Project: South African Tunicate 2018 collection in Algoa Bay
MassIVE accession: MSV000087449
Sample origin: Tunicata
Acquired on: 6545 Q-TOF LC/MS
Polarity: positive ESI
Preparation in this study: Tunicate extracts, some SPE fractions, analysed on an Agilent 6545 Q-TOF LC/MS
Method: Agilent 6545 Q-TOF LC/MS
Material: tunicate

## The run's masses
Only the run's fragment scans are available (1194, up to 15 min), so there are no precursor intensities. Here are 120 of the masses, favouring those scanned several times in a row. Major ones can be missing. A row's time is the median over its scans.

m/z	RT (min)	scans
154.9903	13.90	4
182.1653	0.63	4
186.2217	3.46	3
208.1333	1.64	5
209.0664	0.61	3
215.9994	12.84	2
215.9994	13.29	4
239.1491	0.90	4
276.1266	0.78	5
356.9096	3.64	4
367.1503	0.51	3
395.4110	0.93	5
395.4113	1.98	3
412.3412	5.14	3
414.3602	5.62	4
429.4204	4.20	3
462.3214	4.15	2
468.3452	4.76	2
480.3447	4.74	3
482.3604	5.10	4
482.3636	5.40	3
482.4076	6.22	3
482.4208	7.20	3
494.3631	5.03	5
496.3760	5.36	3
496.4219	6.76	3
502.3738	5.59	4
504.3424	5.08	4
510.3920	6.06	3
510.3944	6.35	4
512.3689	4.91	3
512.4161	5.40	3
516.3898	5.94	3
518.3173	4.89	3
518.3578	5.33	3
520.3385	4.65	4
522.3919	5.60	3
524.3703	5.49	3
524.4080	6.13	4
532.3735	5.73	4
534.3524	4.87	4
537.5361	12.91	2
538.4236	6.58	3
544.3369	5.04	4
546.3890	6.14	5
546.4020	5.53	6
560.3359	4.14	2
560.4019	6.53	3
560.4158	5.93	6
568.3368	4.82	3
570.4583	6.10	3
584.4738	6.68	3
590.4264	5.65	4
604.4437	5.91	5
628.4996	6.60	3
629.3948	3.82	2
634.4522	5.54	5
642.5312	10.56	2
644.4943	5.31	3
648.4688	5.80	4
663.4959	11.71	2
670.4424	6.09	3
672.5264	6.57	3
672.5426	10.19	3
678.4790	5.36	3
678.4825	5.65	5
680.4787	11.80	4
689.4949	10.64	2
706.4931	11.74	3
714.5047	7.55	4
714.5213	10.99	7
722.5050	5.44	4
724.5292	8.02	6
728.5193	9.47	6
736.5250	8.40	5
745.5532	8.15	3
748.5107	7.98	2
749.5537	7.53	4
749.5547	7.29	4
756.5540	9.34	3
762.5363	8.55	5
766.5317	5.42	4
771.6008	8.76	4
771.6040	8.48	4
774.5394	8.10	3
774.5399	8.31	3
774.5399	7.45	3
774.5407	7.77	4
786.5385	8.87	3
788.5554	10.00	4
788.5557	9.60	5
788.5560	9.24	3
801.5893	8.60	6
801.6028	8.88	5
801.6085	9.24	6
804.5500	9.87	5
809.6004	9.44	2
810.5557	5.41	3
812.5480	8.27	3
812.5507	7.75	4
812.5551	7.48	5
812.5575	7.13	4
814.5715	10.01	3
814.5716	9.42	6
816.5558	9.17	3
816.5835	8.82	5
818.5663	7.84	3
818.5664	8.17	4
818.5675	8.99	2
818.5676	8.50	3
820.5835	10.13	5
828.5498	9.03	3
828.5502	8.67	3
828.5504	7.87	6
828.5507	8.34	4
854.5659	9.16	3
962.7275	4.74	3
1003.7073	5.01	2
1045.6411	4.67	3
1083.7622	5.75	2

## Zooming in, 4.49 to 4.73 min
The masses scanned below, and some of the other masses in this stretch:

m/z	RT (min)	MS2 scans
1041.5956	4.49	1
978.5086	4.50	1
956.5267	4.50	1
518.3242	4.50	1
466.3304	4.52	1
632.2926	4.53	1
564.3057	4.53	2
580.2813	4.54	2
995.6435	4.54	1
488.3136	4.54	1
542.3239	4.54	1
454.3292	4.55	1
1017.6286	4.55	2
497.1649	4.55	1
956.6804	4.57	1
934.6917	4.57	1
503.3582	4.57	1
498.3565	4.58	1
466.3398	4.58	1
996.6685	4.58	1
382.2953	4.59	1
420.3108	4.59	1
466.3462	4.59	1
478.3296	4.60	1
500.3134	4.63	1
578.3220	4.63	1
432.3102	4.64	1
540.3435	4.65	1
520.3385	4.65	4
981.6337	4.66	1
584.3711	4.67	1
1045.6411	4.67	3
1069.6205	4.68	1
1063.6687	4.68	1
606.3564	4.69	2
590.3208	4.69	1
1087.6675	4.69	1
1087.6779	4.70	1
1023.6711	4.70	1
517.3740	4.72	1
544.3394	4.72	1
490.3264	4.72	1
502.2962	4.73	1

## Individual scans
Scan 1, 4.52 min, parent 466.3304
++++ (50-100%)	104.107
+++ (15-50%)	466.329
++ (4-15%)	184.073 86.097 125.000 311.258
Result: Tentatively the lipid LPC O-15:1 (C23H48NO6P, [M+H]+).
Peak assignments: 86.097 C5H12N+; 104.107 C5H14NO+; 125.000 C2H6O4P+; 311.258 C19H35O3+; 466.329 precursor

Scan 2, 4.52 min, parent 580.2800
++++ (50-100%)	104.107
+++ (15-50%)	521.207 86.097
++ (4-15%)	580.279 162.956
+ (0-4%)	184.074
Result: Tentatively the lipid LPC 20:5 (C28H48NO7P, [M+K]+).
Peak assignments: 86.097 C5H12N+; 104.107 C5H14NO+; 162.956 C2H5KO4P+; 521.207 C25H39KO7P+ (loss of C3H9N); 580.279 precursor

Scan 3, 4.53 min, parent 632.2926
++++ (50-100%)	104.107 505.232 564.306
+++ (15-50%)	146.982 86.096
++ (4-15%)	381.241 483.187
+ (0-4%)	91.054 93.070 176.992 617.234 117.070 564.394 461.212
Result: Small ions: 104.107 C5H14NO+, 86.096 C5H12N+. Formula: undetermined. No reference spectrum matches.

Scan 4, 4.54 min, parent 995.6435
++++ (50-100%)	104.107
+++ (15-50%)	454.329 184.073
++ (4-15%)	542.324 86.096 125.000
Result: Small ions: 104.107 C5H14NO+, 86.096 C5H12N+. Formula: undetermined. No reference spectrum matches.

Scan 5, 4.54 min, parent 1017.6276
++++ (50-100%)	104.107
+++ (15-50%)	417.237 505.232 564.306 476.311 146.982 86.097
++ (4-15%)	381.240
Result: Small ions: 104.107 C5H14NO+, 86.097 C5H12N+. Formula: undetermined. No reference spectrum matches.

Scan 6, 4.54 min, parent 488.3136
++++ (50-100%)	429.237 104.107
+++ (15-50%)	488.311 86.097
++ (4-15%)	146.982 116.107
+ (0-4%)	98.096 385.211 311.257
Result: Elutes with scan 1, and the two masses fit one molecule, C23H48NO6P, as [M+H]+ there and [M+Na]+ here. So this ion is probably C23H48NNaO6P+.
Peak assignments: 86.097 C5H12N+; 104.107 C5H14NO+; 116.107 C6H14NO+; 146.982 C2H5NaO4P+; 429.237 C20H39NaO6P+ (loss of C3H9N); 488.311 precursor

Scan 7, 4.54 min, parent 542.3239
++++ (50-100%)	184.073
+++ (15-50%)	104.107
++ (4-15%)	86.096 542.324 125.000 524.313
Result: Appears at about the same time as scan 2, and together they fit one molecule, C28H48NO7P, as [M+K]+ there and [M+H]+ here. Fragments are those of a lysophosphatidylcholine. Mass fits LPC 20:5, C28H48NO7P, as [M+H]+.
Peak assignments: 86.096 C5H12N+; 104.107 C5H14NO+; 125.000 C2H6O4P+; 524.313 C28H47NO6P+ (loss of H2O); 542.324 precursor

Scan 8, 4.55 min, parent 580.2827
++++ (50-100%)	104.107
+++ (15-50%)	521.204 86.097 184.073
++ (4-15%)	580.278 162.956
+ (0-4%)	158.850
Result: Comes out with scan 7, and together they fit one molecule, C28H48NO7P, as [M+H]+ there and [M+K]+ here. Tentatively the lipid LPC 20:5 (C28H48NO7P, [M+K]+).
Peak assignments: 86.097 C5H12N+; 104.107 C5H14NO+; 162.956 C2H5KO4P+; 521.204 C25H39KO7P+ (loss of C3H9N); 580.278 precursor

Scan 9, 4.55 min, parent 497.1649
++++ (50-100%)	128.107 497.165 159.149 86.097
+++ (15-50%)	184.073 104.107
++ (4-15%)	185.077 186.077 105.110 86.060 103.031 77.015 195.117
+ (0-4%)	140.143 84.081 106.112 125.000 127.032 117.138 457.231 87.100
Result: Small ions: 104.107 C5H14NO+, 86.097 C5H12N+, 86.060 C4H8NO+. Formula: undetermined. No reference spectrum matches.

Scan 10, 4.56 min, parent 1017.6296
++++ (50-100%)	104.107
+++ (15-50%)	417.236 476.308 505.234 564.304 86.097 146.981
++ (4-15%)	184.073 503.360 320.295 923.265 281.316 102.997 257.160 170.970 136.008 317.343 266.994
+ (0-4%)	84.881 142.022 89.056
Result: Small ions: 104.107 C5H14NO+, 86.097 C5H12N+. Formula: undetermined. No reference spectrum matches.

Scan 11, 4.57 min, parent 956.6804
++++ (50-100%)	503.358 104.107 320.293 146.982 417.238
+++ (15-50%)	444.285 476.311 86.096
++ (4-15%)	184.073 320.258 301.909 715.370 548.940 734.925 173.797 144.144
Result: Small ions: 104.107 C5H14NO+, 86.096 C5H12N+. Formula: undetermined. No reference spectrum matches.

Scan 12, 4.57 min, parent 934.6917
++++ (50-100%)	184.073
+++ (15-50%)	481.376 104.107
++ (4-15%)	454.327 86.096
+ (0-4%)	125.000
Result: Likely formula C54H96NO9P ([M+H]+, ion C54H97NO9P+). Likely class: Glycerophospholipids.
Peak assignments: 86.096 C5H12N+; 104.107 C5H14NO+; 454.327 C22H49NO6P+

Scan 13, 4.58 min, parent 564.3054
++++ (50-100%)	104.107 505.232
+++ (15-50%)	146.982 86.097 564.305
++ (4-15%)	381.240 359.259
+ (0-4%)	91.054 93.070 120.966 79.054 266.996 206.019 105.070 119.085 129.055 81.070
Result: Comes out with scan 7, and together they fit one molecule, C28H48NO7P, as [M+H]+ there and [M+Na]+ here. Tentatively the lipid LPC 20:5 (C28H48NO7P, [M+Na]+). A better scan would help confirm this.
Peak assignments: 86.097 C5H12N+; 104.107 C5H14NO+; 146.982 C2H5NaO4P+; 359.259 C23H35O3+; 505.232 C25H39NaO7P+ (loss of C3H9N); 564.305 precursor

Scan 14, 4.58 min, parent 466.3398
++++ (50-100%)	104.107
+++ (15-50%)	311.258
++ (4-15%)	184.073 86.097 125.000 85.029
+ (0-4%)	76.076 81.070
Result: Small ions: 104.107 C5H14NO+, 86.097 C5H12N+, 85.029 C4H5O2+. Formula: undetermined. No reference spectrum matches.

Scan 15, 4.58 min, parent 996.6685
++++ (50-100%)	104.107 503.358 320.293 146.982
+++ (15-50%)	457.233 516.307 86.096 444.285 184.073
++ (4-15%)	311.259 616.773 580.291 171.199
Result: Small ions: 104.107 C5H14NO+, 86.096 C5H12N+. Formula: undetermined. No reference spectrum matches.

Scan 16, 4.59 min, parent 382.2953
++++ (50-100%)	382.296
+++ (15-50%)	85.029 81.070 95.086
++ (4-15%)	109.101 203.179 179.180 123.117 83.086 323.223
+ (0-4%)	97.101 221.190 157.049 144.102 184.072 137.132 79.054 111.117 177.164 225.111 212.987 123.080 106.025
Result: Lipid: CAR 15:2 (C22H39NO4, [M+H]+).
Peak assignments: 81.070 C6H9+; 83.086 C6H11+; 85.029 C4H5O2+; 95.086 C7H11+; 97.101 C7H13+; 109.101 C8H13+; 123.117 C9H15+; 137.132 C10H17+; 144.102 C7H14NO2+; 157.049 C7H9O4+; 179.180 C13H23+; 203.179 C15H23+; 221.190 C15H25O+; 323.223 C19H31O4+ (loss of C3H9N); 382.296 precursor

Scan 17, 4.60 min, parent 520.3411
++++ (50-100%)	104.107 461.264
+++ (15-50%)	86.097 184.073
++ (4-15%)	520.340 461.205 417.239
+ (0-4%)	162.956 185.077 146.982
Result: Likely formula C24H52NO7P ([M+Na]+, ion C24H52NNaO7P+). Likely class: Glycerophospholipids.
Peak assignments: 86.097 C5H12N+; 104.107 C5H14NO+; 417.239 C19H39NaO6P+; 461.264 C21H43NaO7P+ (loss of C3H9N); 520.340 precursor
Possible structures for C24H52NO7P [M+Na]+ (probability): 0.17 1-O-(1-hydroxyhexadecyl)-glycero-3-phosphocholine, CCCCCCCCCCCCCCCC(O)OCC(O)COP(=O)([O-])OCC[N+](C)(C)C; 0.05 CCCCCCCCCCCCCCCCOOCC(O)COP(=O)([O-])OCC[N+](C)(C)C; 0.78 something else

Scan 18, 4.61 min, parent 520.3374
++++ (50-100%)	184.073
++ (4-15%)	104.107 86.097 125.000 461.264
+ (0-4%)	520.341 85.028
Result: Likely formula C26H50NO7P ([M+H]+, ion C26H51NO7P+). Likely class: Glycerophospholipids.
Peak assignments: 86.097 C5H12N+; 104.107 C5H14NO+; 125.000 C2H6O4P+; 461.264 C23H42O7P+ (loss of C3H9N); 520.341 precursor

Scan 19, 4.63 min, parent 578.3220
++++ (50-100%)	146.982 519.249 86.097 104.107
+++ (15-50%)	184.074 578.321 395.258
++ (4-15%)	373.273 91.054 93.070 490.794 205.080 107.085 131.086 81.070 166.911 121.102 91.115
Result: Tentatively the lipid LPC 21:5 (C29H50NO7P, [M+Na]+).
Peak assignments: 81.070 C6H9+; 86.097 C5H12N+; 91.054 C7H7+; 93.070 C7H9+; 104.107 C5H14NO+; 107.085 C8H11+; 121.102 C9H13+; 131.086 C10H11+; 146.982 C2H5NaO4P+; 519.249 C26H41NaO7P+ (loss of C3H9N); 578.321 precursor

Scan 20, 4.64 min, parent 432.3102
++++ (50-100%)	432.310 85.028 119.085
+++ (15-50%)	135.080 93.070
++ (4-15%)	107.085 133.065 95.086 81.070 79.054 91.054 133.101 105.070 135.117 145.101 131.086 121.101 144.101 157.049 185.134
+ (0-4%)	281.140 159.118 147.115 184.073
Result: The ion is C26H42NO4+.
Peak assignments: 79.054 C6H7+; 81.070 C6H9+; 85.028 C4H5O2+; 91.054 C7H7+; 93.070 C7H9+; 95.086 C7H11+; 105.070 C8H9+; 107.085 C8H11+; 119.085 C9H11+; 121.101 C9H13+; 131.086 C10H11+; 133.065 C9H9O+; 133.101 C10H13+; 135.080 C9H11O+; 135.117 C10H15+; 144.101 C7H14NO2+; 145.101 C11H13+; 157.049 C7H9O4+; 159.118 C12H15+; 185.134 C14H17+; 432.310 precursor

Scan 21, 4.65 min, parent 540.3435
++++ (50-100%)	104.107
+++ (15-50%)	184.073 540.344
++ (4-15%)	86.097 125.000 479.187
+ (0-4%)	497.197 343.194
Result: The ion is C29H51NO6P+. Likely class: Glycerophospholipids.
Peak assignments: 86.097 C5H12N+; 104.107 C5H14NO+; 125.000 C2H6O4P+; 540.344 precursor

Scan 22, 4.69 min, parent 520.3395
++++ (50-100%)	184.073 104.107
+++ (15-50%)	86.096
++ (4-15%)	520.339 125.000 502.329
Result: Level 3: LPC 18:2 | C26H50NO7P | [M+H]+.
Peak assignments: 86.096 C5H12N+; 104.107 C5H14NO+; 125.000 C2H6O4P+; 502.329 C26H49NO6P+ (loss of H2O); 520.339 precursor

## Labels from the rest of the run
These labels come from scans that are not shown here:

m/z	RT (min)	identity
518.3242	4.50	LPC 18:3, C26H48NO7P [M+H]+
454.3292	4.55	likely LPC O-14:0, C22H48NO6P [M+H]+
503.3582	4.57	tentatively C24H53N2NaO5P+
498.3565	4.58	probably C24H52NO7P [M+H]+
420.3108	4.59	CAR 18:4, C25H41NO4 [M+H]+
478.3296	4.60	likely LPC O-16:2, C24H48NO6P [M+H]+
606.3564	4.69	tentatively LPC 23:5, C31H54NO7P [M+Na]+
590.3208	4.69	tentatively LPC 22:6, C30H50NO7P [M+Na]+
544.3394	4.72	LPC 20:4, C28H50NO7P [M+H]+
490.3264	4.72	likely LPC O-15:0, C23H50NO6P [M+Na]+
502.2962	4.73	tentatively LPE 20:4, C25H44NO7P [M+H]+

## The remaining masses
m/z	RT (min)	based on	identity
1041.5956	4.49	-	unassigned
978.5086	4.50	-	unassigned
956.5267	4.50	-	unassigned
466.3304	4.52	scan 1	tentatively LPC O-15:1, C23H48NO6P [M+H]+
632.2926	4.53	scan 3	unassigned
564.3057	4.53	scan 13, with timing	probably [M+Na]+ of the molecule that gives 542.3239 (LPC 20:5)
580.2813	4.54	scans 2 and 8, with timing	probably [M+K]+ of the molecule that gives 542.3239 (LPC 20:5)
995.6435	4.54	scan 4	unassigned
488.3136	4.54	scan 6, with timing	probably [M+Na]+ of the molecule that gives 466.3304 (tentatively LPC O-15:1)
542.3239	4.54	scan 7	LPC 20:5, C28H48NO7P [M+H]+
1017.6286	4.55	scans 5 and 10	unassigned
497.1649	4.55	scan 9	unassigned
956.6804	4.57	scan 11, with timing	probably [M+Na]+ of the molecule that gives 934.6917 (C54H96NO9P)
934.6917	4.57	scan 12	probably C54H96NO9P [M+H]+
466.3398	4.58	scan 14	unassigned
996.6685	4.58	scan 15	unassigned
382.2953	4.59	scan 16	CAR 15:2, C22H39NO4 [M+H]+
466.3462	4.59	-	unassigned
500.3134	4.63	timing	probably [M+Na]+ of the molecule that gives 478.3296 (likely LPC O-16:2)
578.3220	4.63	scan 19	tentatively LPC 21:5, C29H50NO7P [M+Na]+
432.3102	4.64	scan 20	C26H42NO4+
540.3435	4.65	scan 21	C29H51NO6P+
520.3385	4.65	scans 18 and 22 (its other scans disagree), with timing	LPC 18:2, C26H50NO7P [M+H]+, though it may just be [M+Na]+ of the molecule that gives 498.3565 (C24H52NO7P)
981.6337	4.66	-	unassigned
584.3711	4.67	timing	probably [M+H]+ of the molecule that gives 606.3564 (tentatively LPC 23:5)
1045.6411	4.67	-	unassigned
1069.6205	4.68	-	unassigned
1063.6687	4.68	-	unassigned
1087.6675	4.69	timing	probably [2M+H]+ of the molecule that gives 544.3394 (LPC 20:4)
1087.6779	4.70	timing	probably [2M+H]+ of the molecule that gives 544.3394 (LPC 20:4)
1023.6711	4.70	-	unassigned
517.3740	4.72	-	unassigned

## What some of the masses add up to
- At 4.52 min, 2 masses probably come from one molecule, tentatively LPC O-15:1 (C23H48NO6P): 466.3304 [M+H]+ and 488.3136 [M+Na]+.
- At 4.54 min, 3 masses probably come from one molecule, LPC 20:5 (C28H48NO7P): 542.3239 [M+H]+, 564.3057 [M+Na]+ and 580.2813 [M+K]+.
- At 4.57 min, 2 masses probably come from one molecule, C54H96NO9P: 934.6917 [M+H]+ and 956.6804 [M+Na]+.
- At 4.60 min, 2 masses probably come from one molecule, likely LPC O-16:2 (C24H48NO6P): 478.3296 [M+H]+ and 500.3134 [M+Na]+.
- At 4.69 min, 2 masses probably come from one molecule, tentatively LPC 23:5 (C31H54NO7P): 606.3564 [M+Na]+ and 584.3711 [M+H]+.
- At 4.72 min, 3 masses probably come from one molecule, LPC 20:4 (C28H50NO7P): 544.3394 [M+H]+, 1087.6675 [2M+H]+ and 1087.6779 [2M+H]+.